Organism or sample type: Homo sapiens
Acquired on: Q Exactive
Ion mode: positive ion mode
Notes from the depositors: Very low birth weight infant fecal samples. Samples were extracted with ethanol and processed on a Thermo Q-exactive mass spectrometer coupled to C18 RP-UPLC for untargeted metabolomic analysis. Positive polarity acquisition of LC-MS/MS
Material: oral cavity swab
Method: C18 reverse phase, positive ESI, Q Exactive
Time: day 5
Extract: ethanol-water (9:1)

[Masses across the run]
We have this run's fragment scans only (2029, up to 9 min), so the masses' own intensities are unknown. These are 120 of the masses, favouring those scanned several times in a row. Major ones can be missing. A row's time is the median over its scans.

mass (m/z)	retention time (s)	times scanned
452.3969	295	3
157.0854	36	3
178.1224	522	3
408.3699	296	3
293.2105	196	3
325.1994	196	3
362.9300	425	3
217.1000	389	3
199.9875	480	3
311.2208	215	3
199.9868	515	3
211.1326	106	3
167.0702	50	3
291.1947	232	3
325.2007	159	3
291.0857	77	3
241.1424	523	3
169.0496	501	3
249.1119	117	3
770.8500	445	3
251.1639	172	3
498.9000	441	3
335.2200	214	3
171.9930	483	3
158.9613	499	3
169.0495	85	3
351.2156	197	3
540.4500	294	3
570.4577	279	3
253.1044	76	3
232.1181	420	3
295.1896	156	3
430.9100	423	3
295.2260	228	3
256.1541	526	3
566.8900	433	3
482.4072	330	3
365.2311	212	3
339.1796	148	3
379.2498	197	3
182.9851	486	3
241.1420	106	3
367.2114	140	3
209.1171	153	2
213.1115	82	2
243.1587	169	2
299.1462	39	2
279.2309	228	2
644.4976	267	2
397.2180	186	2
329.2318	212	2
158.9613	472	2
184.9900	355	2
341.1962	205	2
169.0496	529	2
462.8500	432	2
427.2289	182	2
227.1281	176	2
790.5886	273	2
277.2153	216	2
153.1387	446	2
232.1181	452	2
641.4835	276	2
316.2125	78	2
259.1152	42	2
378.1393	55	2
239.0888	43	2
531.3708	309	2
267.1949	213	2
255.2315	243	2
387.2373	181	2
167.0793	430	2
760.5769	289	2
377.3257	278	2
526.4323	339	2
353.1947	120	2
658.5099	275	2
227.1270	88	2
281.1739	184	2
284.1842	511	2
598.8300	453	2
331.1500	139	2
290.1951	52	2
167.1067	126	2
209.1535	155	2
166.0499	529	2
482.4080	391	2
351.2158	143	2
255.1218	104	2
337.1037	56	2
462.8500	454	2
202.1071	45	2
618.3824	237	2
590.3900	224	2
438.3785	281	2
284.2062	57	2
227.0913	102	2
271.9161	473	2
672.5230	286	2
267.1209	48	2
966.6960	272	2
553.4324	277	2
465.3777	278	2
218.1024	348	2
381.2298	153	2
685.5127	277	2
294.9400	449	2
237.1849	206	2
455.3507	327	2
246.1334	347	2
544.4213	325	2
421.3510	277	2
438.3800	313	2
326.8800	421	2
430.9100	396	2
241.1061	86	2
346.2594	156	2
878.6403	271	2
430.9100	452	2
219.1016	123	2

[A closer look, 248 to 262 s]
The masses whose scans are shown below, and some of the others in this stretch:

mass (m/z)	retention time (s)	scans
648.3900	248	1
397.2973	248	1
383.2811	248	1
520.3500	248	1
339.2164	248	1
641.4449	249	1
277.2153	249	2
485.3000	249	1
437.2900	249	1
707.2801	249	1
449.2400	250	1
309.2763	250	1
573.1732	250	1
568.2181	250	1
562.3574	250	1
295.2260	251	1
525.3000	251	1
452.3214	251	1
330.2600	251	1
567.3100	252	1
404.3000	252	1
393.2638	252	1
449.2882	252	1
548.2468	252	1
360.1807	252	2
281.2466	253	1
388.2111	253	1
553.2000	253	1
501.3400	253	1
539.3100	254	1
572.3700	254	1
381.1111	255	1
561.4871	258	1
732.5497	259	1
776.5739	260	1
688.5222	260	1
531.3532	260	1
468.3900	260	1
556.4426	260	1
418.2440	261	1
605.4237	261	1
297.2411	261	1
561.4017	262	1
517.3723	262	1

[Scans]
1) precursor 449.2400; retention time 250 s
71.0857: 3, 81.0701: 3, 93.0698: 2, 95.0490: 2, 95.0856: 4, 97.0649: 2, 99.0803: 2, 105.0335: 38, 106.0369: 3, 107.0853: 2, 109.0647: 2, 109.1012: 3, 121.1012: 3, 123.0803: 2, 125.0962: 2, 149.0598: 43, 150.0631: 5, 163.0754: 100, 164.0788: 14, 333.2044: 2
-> Ion formula probably C22H33N4O6+. This spectrum alone may not be enough to confirm it.
Fragment ions:
- m/z 105.0335 C7H5O+
- m/z 149.0598 C9H9O2+
- m/z 163.0754 C10H11O2+

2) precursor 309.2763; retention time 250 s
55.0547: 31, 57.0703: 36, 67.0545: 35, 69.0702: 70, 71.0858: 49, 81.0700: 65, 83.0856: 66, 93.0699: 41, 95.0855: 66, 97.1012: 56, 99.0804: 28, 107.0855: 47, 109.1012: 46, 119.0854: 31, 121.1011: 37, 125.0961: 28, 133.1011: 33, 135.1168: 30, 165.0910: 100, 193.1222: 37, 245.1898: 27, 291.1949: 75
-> Ion formula probably C20H37O2+. This ion alone may not settle the call.
Fragment ions:
- m/z 55.0547 C4H7+
- m/z 57.0703 C4H9+
- m/z 67.0545 C5H7+
- m/z 69.0702 C5H9+
- m/z 71.0858 C5H11+
- m/z 81.0700 C6H9+
- m/z 83.0856 C6H11+
- m/z 93.0699 C7H9+
- m/z 95.0855 C7H11+
- m/z 97.1012 C7H13+
- m/z 99.0804 C6H11O+
- m/z 107.0855 C8H11+
- m/z 109.1012 C8H13+
- m/z 119.0854 C9H11+
- m/z 133.1011 C10H13+
- m/z 135.1168 C10H15+

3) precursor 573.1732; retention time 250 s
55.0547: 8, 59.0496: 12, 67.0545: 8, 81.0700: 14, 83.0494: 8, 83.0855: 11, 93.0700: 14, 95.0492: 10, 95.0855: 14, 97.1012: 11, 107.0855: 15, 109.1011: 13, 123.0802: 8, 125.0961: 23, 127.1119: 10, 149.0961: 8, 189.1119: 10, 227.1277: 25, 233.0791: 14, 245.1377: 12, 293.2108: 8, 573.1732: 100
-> C30H30NaO10+; most likely C30H30O10 as [M+Na]+. No structure assigned. This scan alone may not settle the call.
Fragment ions:
- m/z 55.0547 C4H7+
- m/z 59.0496 C3H7O+
- m/z 67.0545 C5H7+
- m/z 81.0700 C6H9+
- m/z 83.0494 C5H7O+
- m/z 83.0855 C6H11+
- m/z 93.0700 C7H9+
- m/z 95.0492 C6H7O+
- m/z 95.0855 C7H11+
- m/z 97.1012 C7H13+
- m/z 107.0855 C8H11+
- m/z 109.1011 C8H13+
- m/z 127.1119 C8H15O+
- m/z 149.0961 C10H13O+
- m/z 189.1119 C9H17O4+
- m/z 227.1277 C12H19O4+
- m/z 233.0791 C11H14NaO4+
- m/z 573.1732 precursor
Chance of each structure for C30H30O10 [M+Na]+:
- O=C(OCCOCCOC(=O)c1ccccc1C(=O)OCCOCCOC(=O)c1ccccc1)c1ccccc1 (in silico) (0.16)
- something else (0.84)

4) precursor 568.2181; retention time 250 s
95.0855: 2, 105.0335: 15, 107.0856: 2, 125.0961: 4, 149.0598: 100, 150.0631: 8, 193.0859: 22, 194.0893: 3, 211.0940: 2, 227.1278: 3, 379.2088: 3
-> Elutes with scan 3, and the two masses fit one molecule, C30H30O10, as [M+Na]+ there and [M+NH4]+ here. The ion is then C30H34NO10+.
Fragment ions:
- m/z 105.0335 C7H5O+
- m/z 149.0598 C9H9O2+
- m/z 193.0859 C11H13O3+
Chance of each structure for C30H30O10 [M+NH4]+:
- O=C(OCCOCCOC(=O)c1ccccc1C(=O)OCCOCCOC(=O)c1ccccc1)c1ccccc1 (in silico) (0.18)
- something else (0.82)

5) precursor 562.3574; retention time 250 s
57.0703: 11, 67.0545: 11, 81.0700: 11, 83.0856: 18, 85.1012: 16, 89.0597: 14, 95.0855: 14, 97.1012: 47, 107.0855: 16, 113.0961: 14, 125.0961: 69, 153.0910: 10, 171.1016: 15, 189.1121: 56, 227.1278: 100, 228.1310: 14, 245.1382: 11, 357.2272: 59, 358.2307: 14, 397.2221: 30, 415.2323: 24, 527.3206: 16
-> Ion formula probably C28H52NO10+.
Fragment ions:
- m/z 57.0703 C4H9+
- m/z 67.0545 C5H7+
- m/z 81.0700 C6H9+
- m/z 83.0856 C6H11+
- m/z 85.1012 C6H13+
- m/z 89.0597 C4H9O2+
- m/z 95.0855 C7H11+
- m/z 97.1012 C7H13+
- m/z 107.0855 C8H11+
- m/z 113.0961 C7H13O+
- m/z 153.0910 C9H13O2+
- m/z 171.1016 C9H15O3+
- m/z 189.1121 C9H17O4+
- m/z 227.1278 C12H19O4+
- m/z 245.1382 C12H21O5+
- m/z 357.2272 C19H33O6+
- m/z 415.2323 C21H35O8+
- m/z 527.3206 C28H47O9+ (loss of H2O + NH3)

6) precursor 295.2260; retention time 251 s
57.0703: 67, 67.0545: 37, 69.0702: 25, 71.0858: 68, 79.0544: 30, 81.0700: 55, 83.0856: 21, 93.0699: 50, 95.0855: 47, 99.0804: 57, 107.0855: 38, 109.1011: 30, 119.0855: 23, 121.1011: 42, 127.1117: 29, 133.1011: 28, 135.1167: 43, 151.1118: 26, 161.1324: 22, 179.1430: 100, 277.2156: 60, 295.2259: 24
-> Lipid FA 18:3;O (C18H30O3, [M+H]+), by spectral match.
Fragment ions:
- m/z 57.0703 C4H9+
- m/z 67.0545 C5H7+
- m/z 69.0702 C5H9+
- m/z 71.0858 C5H11+
- m/z 79.0544 C6H7+
- m/z 81.0700 C6H9+
- m/z 83.0856 C6H11+
- m/z 93.0699 C7H9+
- m/z 95.0855 C7H11+
- m/z 99.0804 C6H11O+
- m/z 107.0855 C8H11+
- m/z 109.1011 C8H13+
- m/z 119.0855 C9H11+
- m/z 127.1117 C8H15O+
- m/z 133.1011 C10H13+
- m/z 135.1167 C10H15+
- m/z 151.1118 C10H15O+
- m/z 161.1324 C12H17+
- m/z 179.1430 C12H19O+
- m/z 277.2156 C18H29O2+ (loss of H2O)
- m/z 295.2259 precursor

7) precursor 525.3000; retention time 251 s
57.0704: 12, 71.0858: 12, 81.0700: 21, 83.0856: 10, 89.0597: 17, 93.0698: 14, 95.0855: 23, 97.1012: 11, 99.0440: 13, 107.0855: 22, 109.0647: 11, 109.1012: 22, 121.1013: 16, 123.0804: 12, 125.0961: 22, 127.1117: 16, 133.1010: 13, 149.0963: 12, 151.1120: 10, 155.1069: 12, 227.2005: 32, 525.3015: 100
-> Small ions: 133.1010 C10H13+, 109.1012 C8H13+, 107.0855 C8H11+, 97.1012 C7H13+, 95.0855 C7H11+, 93.0698 C7H9+, 89.0597 C4H9O2+, 83.0856 C6H11+, 81.0700 C6H9+, 71.0858 C5H11+, 57.0704 C4H9+. Commonly read as 89.0597 (polyethylene glycol unit), though other structures fit. No confident formula. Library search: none.

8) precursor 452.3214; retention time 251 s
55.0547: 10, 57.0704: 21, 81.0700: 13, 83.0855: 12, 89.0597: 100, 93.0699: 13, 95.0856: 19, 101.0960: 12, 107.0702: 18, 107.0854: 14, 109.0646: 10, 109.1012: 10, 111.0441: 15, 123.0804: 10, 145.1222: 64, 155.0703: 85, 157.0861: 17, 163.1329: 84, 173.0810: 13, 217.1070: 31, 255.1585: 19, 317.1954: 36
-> Tentatively Bis[2-(2-butoxyethoxy)ethyl] hexandioate, CCCCOCCOCCOC(=O)CCCCC(=O)OCCOCCOCCCC (C22H42O8, [M+NH4]+).
Fragment ions:
- m/z 55.0547 C4H7+
- m/z 57.0704 C4H9+
- m/z 81.0700 C6H9+
- m/z 83.0855 C6H11+
- m/z 89.0597 C4H9O2+
- m/z 93.0699 C7H9+
- m/z 95.0856 C7H11+
- m/z 101.0960 C6H13O+
- m/z 107.0702 C4H11O3+
- m/z 107.0854 C8H11+
- m/z 109.0646 C7H9O+
- m/z 109.1012 C8H13+
- m/z 111.0441 C6H7O2+
- m/z 145.1222 C8H17O2+
- m/z 155.0703 C8H11O3+
- m/z 157.0861 C8H13O3+
- m/z 163.1329 C8H19O3+
- m/z 173.0810 C8H13O4+
- m/z 217.1070 C10H17O5+
Chance of each structure for C22H42O8 [M+NH4]+:
- Bis[2-(2-butoxyethoxy)ethyl] hexandioate, CCCCOCCOCCOC(=O)CCCCC(=O)OCCOCCOCCCC (0.68)
- bis[2-(2-butoxyethoxy)ethyl] 2-propylpropanedioate, CCCCOCCOCCOC(=O)C(CCC)C(=O)OCCOCCOCCCC (0.03)
- something else (0.29)

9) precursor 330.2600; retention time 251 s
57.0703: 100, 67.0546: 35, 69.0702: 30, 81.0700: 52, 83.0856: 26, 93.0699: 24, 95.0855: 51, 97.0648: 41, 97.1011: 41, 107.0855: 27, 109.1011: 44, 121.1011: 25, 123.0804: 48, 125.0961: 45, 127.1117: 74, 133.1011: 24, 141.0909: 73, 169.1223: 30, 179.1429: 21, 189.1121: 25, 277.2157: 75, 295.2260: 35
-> Ion formula probably C16H37NNaO4+. This ion alone may not settle the call.
Fragment ions:
- m/z 57.0703 C4H9+
- m/z 67.0546 C5H7+
- m/z 69.0702 C5H9+
- m/z 81.0700 C6H9+
- m/z 83.0856 C6H11+
- m/z 93.0699 C7H9+
- m/z 95.0855 C7H11+
- m/z 97.0648 C6H9O+
- m/z 97.1011 C7H13+
- m/z 107.0855 C8H11+
- m/z 109.1011 C8H13+
- m/z 127.1117 C8H15O+
- m/z 133.1011 C10H13+
- m/z 141.0909 C8H13O2+
- m/z 169.1223 C10H17O2+
- m/z 179.1429 C12H19O+

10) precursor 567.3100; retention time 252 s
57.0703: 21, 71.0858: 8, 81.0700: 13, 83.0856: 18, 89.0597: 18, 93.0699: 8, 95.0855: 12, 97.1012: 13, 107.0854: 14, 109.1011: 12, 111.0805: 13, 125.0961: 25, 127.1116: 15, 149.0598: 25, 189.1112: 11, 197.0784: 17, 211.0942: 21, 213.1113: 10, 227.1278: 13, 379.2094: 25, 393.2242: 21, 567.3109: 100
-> Ion formula probably C28H48NaO10+.
Fragment ions:
- m/z 57.0703 C4H9+
- m/z 71.0858 C5H11+
- m/z 81.0700 C6H9+
- m/z 83.0856 C6H11+
- m/z 89.0597 C4H9O2+
- m/z 93.0699 C7H9+
- m/z 95.0855 C7H11+
- m/z 97.1012 C7H13+
- m/z 107.0854 C8H11+
- m/z 109.1011 C8H13+
- m/z 111.0805 C7H11O+
- m/z 127.1116 C8H15O+
- m/z 149.0598 C9H9O2+
- m/z 189.1112 C9H17O4+
- m/z 197.0784 C8H14NaO4+
- m/z 211.0942 C9H16NaO4+
- m/z 213.1113 C11H17O4+
- m/z 227.1278 C12H19O4+
- m/z 393.2242 C20H34NaO6+
- m/z 567.3109 precursor

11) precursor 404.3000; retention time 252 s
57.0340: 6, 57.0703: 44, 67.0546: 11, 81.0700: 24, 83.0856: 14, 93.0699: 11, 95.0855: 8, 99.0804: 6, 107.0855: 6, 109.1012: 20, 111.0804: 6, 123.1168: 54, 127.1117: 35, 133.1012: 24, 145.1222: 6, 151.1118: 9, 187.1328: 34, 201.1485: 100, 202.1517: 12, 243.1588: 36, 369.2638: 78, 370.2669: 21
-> Ion formula probably C21H42NO6+.
Fragment ions:
- m/z 57.0340 C3H5O+
- m/z 57.0703 C4H9+
- m/z 67.0546 C5H7+
- m/z 81.0700 C6H9+
- m/z 83.0856 C6H11+
- m/z 93.0699 C7H9+
- m/z 95.0855 C7H11+
- m/z 99.0804 C6H11O+
- m/z 107.0855 C8H11+
- m/z 109.1012 C8H13+
- m/z 111.0804 C7H11O+
- m/z 123.1168 C9H15+
- m/z 127.1117 C8H15O+
- m/z 133.1012 C10H13+
- m/z 145.1222 C8H17O2+
- m/z 151.1118 C10H15O+
- m/z 187.1328 C10H19O3+
- m/z 201.1485 C11H21O3+
- m/z 243.1588 C13H23O4+
- m/z 369.2638 C21H37O5+ (loss of H2O + NH3)

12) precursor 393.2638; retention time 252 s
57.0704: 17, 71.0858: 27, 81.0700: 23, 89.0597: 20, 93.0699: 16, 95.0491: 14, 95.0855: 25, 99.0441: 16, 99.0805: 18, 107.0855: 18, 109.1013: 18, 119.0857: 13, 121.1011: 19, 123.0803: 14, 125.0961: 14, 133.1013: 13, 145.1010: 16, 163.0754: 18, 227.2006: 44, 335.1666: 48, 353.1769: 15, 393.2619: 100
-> C21H38NaO5+; most likely C21H38O5 as [M+Na]+. No structure assigned.
Fragment ions:
- m/z 57.0704 C4H9+
- m/z 71.0858 C5H11+
- m/z 81.0700 C6H9+
- m/z 93.0699 C7H9+
- m/z 95.0491 C6H7O+
- m/z 95.0855 C7H11+
- m/z 99.0441 C5H7O2+
- m/z 99.0805 C6H11O+
- m/z 107.0855 C8H11+
- m/z 109.1013 C8H13+
- m/z 119.0857 C9H11+
- m/z 133.1013 C10H13+
- m/z 145.1010 C11H13+
- m/z 163.0754 C10H11O2+
- m/z 227.2006 C14H27O2+
- m/z 393.2619 precursor

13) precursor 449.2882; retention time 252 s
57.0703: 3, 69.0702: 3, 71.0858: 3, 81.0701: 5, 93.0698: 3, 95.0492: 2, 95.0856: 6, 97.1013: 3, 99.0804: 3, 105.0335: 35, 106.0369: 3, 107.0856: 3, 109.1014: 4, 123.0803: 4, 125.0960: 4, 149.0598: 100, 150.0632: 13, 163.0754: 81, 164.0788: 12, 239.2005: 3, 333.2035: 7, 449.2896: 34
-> Ion formula probably C24H42NaO6+.
Fragment ions:
- m/z 81.0701 C6H9+
- m/z 95.0856 C7H11+
- m/z 105.0335 C7H5O+
- m/z 149.0598 C9H9O2+
- m/z 163.0754 C10H11O2+
- m/z 333.2035 C18H30NaO4+
- m/z 449.2896 precursor

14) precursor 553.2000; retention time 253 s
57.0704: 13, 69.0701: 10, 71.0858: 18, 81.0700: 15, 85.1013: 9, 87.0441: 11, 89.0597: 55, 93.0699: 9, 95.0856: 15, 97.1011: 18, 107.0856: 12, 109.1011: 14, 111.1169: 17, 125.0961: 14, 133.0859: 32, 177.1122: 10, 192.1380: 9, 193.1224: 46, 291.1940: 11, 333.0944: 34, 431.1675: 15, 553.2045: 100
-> Small ions: 111.1169 C8H15+, 109.1011 C8H13+, 107.0856 C8H11+, 97.1011 C7H13+, 95.0856 C7H11+, 93.0699 C7H9+, 89.0597 C4H9O2+, 87.0441 C4H7O2+, 85.1013 C6H13+, 81.0700 C6H9+, 71.0858 C5H11+, 69.0701 C5H9+, 57.0704 C4H9+. Commonly read as 89.0597 (polyethylene glycol unit), though other structures fit. No confident formula. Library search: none.

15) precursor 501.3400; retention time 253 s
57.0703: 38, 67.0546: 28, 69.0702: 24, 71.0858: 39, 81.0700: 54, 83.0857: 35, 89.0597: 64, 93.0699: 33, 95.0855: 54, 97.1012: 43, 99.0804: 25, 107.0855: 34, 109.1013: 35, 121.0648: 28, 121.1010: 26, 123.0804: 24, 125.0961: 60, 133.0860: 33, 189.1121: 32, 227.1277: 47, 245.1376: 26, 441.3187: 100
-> Mass differences fit C2H4O2 to 441.3187. Small ions: 109.1013 C8H13+, 107.0855 C8H11+, 97.1012 C7H13+, 95.0855 C7H11+, 93.0699 C7H9+, 89.0597 C4H9O2+, 83.0857 C6H11+, 81.0700 C6H9+, 71.0858 C5H11+, 69.0702 C5H9+, 67.0546 C5H7+, 57.0703 C4H9+. Commonly read as 89.0597 (polyethylene glycol unit), though other structures fit. Tentative formulas, best first: C27H49O8+, score 0.33. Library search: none.

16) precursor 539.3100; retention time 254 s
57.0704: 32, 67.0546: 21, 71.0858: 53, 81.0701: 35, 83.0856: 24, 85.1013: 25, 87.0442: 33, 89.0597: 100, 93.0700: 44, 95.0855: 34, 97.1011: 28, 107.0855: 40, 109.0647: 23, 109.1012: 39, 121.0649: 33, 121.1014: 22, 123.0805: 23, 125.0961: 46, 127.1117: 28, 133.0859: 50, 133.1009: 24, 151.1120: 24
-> Small ions: 133.1009 C10H13+, 109.1012 C8H13+, 107.0855 C8H11+, 97.1011 C7H13+, 95.0855 C7H11+, 93.0700 C7H9+, 89.0597 C4H9O2+, 87.0442 C4H7O2+, 85.1013 C6H13+, 83.0856 C6H11+, 81.0701 C6H9+, 71.0858 C5H11+, 67.0546 C5H7+, 57.0704 C4H9+. Commonly read as 89.0597 (polyethylene glycol unit), though other structures fit. No confident formula. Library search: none.

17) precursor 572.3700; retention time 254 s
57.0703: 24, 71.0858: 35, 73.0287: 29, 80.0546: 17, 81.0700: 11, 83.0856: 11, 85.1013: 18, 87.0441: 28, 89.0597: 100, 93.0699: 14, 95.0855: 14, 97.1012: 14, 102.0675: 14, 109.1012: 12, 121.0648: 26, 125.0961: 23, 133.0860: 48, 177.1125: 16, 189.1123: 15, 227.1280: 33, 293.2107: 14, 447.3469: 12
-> Ion formula probably C30H55NO7P+. This scan alone may not settle the call.
Fragment ions:
- m/z 57.0703 C4H9+
- m/z 71.0858 C5H11+
- m/z 73.0287 C3H5O2+
- m/z 81.0700 C6H9+
- m/z 83.0856 C6H11+
- m/z 85.1013 C6H13+
- m/z 87.0441 C4H7O2+
- m/z 93.0699 C7H9+
- m/z 95.0855 C7H11+
- m/z 97.1012 C7H13+
- m/z 109.1012 C8H13+
- m/z 121.0648 C8H9O+
- m/z 189.1123 C9H17O4+
- m/z 227.1280 C12H19O4+
- m/z 293.2107 C18H29O3+
- m/z 447.3469 C28H47O4+

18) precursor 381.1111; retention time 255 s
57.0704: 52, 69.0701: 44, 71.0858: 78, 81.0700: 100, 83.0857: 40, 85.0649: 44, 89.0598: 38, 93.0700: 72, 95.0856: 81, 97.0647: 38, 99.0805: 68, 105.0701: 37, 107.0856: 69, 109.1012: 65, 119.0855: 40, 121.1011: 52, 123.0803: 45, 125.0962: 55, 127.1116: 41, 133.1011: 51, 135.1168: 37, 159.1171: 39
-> Formula only (level 4): C20H22O5, [M+K]+.
Fragment ions:
- m/z 57.0704 C4H9+
- m/z 69.0701 C5H9+
- m/z 71.0858 C5H11+
- m/z 81.0700 C6H9+
- m/z 83.0857 C6H11+
- m/z 85.0649 C5H9O+
- m/z 93.0700 C7H9+
- m/z 95.0856 C7H11+
- m/z 97.0647 C6H9O+
- m/z 99.0805 C6H11O+
- m/z 105.0701 C8H9+
- m/z 107.0856 C8H11+
- m/z 109.1012 C8H13+
- m/z 119.0855 C9H11+
- m/z 127.1116 C8H15O+
- m/z 133.1011 C10H13+
- m/z 135.1168 C10H15+
- m/z 159.1171 C12H15+

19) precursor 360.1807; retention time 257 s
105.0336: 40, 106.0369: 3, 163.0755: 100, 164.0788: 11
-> Tentatively Di(propylene glycol) dibenzoate, CC(COCC(C)OC(=O)c1ccccc1)OC(=O)c1ccccc1 (C20H22O5, [M+NH4]+). Likely class: Benzene and substituted derivatives.
Fragment ions:
- m/z 105.0336 C7H5O+
- m/z 163.0755 C10H11O2+
Chance of each structure for C20H22O5 [M+NH4]+:
- Di(propylene glycol) dibenzoate, CC(COCC(C)OC(=O)c1ccccc1)OC(=O)c1ccccc1 (0.63)
- 2-(2-benzoyloxypropoxy)propyl benzoate, CC(COC(=O)c1ccccc1)OCC(C)OC(=O)c1ccccc1 (0.14)
- 2-(1-benzoyloxypropan-2-yloxy)propyl benzoate, CC(COC(=O)c1ccccc1)OC(C)COC(=O)c1ccccc1 (0.06)
- 3-(3-benzoyloxypropoxy)propyl benzoate, O=C(OCCCOCCCOC(=O)c1ccccc1)c1ccccc1 (0.04)
- something else (0.13)

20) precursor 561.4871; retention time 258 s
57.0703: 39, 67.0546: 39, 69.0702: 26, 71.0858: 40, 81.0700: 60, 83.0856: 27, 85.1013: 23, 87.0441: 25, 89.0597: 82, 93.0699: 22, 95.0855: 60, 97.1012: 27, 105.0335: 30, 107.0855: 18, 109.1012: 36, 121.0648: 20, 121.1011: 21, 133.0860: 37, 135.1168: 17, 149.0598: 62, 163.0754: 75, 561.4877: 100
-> Ion formula probably C36H65O4+.
Fragment ions:
- m/z 57.0703 C4H9+
- m/z 67.0546 C5H7+
- m/z 69.0702 C5H9+
- m/z 71.0858 C5H11+
- m/z 81.0700 C6H9+
- m/z 83.0856 C6H11+
- m/z 85.1013 C6H13+
- m/z 87.0441 C4H7O2+
- m/z 93.0699 C7H9+
- m/z 95.0855 C7H11+
- m/z 97.1012 C7H13+
- m/z 105.0335 C7H5O+
- m/z 107.0855 C8H11+
- m/z 109.1012 C8H13+
- m/z 121.0648 C8H9O+
- m/z 135.1168 C10H15+
- m/z 149.0598 C9H9O2+
- m/z 163.0754 C10H11O2+
- m/z 561.4877 precursor

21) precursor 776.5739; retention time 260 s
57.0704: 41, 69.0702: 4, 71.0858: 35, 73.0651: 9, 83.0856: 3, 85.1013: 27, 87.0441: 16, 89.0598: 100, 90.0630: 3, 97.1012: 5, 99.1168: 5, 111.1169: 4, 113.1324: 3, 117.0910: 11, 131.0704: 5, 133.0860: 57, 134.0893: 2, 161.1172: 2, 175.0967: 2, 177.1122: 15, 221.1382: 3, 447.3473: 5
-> C38H82NO14+; most likely C38H78O14 as [M+NH4]+. No structure assigned. Likely class: Organooxygen compounds.
Fragment ions:
- m/z 57.0704 C4H9+
- m/z 69.0702 C5H9+
- m/z 71.0858 C5H11+
- m/z 73.0651 C4H9O+
- m/z 85.1013 C6H13+
- m/z 87.0441 C4H7O2+
- m/z 89.0598 C4H9O2+
- m/z 97.1012 C7H13+
- m/z 99.1168 C7H15+
- m/z 111.1169 C8H15+
- m/z 117.0910 C6H13O2+
- m/z 131.0704 C6H11O3+
- m/z 133.0860 C6H13O3+
- m/z 177.1122 C8H17O4+

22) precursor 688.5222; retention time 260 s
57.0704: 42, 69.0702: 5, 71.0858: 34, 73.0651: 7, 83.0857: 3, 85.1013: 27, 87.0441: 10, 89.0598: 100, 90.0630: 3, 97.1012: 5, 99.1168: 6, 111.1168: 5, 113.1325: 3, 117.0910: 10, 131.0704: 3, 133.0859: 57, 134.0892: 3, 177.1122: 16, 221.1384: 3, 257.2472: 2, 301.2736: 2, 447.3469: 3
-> Tentatively CCCCCCCCCCCCOCCOCCOCCOCCOCCOCCOCCOCCOCCOCCOCCO or a related isomer (C34H70O12, [M+NH4]+). Likely class: Organooxygen compounds.
Fragment ions:
- m/z 57.0704 C4H9+
- m/z 69.0702 C5H9+
- m/z 71.0858 C5H11+
- m/z 73.0651 C4H9O+
- m/z 85.1013 C6H13+
- m/z 87.0441 C4H7O2+
- m/z 89.0598 C4H9O2+
- m/z 97.1012 C7H13+
- m/z 99.1168 C7H15+
- m/z 111.1168 C8H15+
- m/z 117.0910 C6H13O2+
- m/z 133.0859 C6H13O3+
- m/z 177.1122 C8H17O4+

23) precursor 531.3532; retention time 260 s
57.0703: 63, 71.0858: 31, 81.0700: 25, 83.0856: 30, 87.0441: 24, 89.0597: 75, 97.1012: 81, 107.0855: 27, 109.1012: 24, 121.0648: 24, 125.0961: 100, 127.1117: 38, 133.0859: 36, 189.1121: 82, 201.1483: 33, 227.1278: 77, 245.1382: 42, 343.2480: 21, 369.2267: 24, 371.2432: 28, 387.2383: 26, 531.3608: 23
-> Ion formula probably C28H51O9+.
Fragment ions:
- m/z 57.0703 C4H9+
- m/z 71.0858 C5H11+
- m/z 81.0700 C6H9+
- m/z 83.0856 C6H11+
- m/z 87.0441 C4H7O2+
- m/z 89.0597 C4H9O2+
- m/z 97.1012 C7H13+
- m/z 107.0855 C8H11+
- m/z 109.1012 C8H13+
- m/z 121.0648 C8H9O+
- m/z 127.1117 C8H15O+
- m/z 133.0859 C6H13O3+
- m/z 189.1121 C9H17O4+
- m/z 201.1483 C11H21O3+
- m/z 227.1278 C12H19O4+
- m/z 245.1382 C12H21O5+
- m/z 343.2480 C19H35O5+
- m/z 369.2267 C20H33O6+
- m/z 371.2432 C20H35O6+
- m/z 387.2383 C20H35O7+

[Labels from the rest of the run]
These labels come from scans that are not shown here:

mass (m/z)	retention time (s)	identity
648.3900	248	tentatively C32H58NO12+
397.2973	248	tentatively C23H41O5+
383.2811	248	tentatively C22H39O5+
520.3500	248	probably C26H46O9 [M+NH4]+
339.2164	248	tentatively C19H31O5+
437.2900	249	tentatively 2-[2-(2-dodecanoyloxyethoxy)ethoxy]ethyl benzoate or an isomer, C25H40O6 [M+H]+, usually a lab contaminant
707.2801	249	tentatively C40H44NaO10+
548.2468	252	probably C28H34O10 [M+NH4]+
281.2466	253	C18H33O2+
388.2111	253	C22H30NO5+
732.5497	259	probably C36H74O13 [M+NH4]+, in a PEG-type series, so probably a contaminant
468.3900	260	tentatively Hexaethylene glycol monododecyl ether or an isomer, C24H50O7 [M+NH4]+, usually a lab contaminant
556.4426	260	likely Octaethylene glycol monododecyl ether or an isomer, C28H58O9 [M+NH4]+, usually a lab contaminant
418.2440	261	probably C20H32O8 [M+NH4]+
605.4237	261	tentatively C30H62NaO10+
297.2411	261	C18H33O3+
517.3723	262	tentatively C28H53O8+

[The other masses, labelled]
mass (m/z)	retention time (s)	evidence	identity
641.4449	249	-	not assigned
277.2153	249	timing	probably [M+H-H2O]+ of the molecule that gives 295.2260 (putatively FA 18:3;O)
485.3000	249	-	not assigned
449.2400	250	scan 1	tentatively C22H33N4O6+
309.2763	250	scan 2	tentatively C20H37O2+
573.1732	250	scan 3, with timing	probably [M+Na]+ of the molecule that gives 568.2181 (C30H30O10)
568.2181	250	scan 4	probably C30H30O10 [M+NH4]+
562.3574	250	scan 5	tentatively C28H52NO10+
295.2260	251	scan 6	putatively FA 18:3;O, C18H30O3 [M+H]+
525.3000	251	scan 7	not assigned
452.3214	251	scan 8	tentatively Bis[2-(2-butoxyethoxy)ethyl] hexandioate, C22H42O8 [M+NH4]+, usually a lab contaminant
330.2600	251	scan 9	tentatively C16H37NNaO4+
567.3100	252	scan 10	tentatively C28H48NaO10+
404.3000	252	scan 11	tentatively C21H42NO6+
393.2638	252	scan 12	probably C21H38O5 [M+Na]+
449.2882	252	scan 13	tentatively C24H42NaO6+
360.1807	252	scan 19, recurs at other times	tentatively Di(propylene glycol) dibenzoate, C20H22O5 [M+NH4]+, usually a lab contaminant (perhaps background, or a peak's tail)
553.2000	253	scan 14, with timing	probably [M+Na]+ of the molecule that gives 548.2468 (C28H34O10)
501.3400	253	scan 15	not assigned
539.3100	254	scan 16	not assigned
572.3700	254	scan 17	tentatively C30H55NO7P+
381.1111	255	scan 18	probably C20H22O5 [M+K]+
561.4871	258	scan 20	tentatively C36H65O4+
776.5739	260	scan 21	probably C38H78O14 [M+NH4]+, in a PEG-type series, so probably a contaminant
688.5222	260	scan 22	tentatively CCCCCCCCCCCCOCCOCCOCCOCCOCCOCCOCCOCCOCCOCCOCCO or an isomer, C34H70O12 [M+NH4]+, usually a lab contaminant
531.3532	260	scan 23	tentatively C28H51O9+
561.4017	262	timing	probably [M+Na]+ of the molecule that gives 556.4426 (likely Octaethylene glycol monododecyl ether or an isomer), usually a lab contaminant

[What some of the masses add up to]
- At 250 s, 2 masses probably come from one molecule, C30H30O10: 568.2181 [M+NH4]+ and 573.1732 [M+Na]+.
- At 251 s, 2 masses probably come from one molecule, putatively FA 18:3;O (C18H30O3): 295.2260 [M+H]+ and 277.2153 [M+H-H2O]+.
- At 252 s, 2 masses probably come from one molecule, C28H34O10: 548.2468 [M+NH4]+ and 553.2000 [M+Na]+.
- At 260 s, 2 masses probably come from one molecule, likely Octaethylene glycol monododecyl ether or an isomer (C28H58O9), usually a lab contaminant: 556.4426 [M+NH4]+ and 561.4017 [M+Na]+.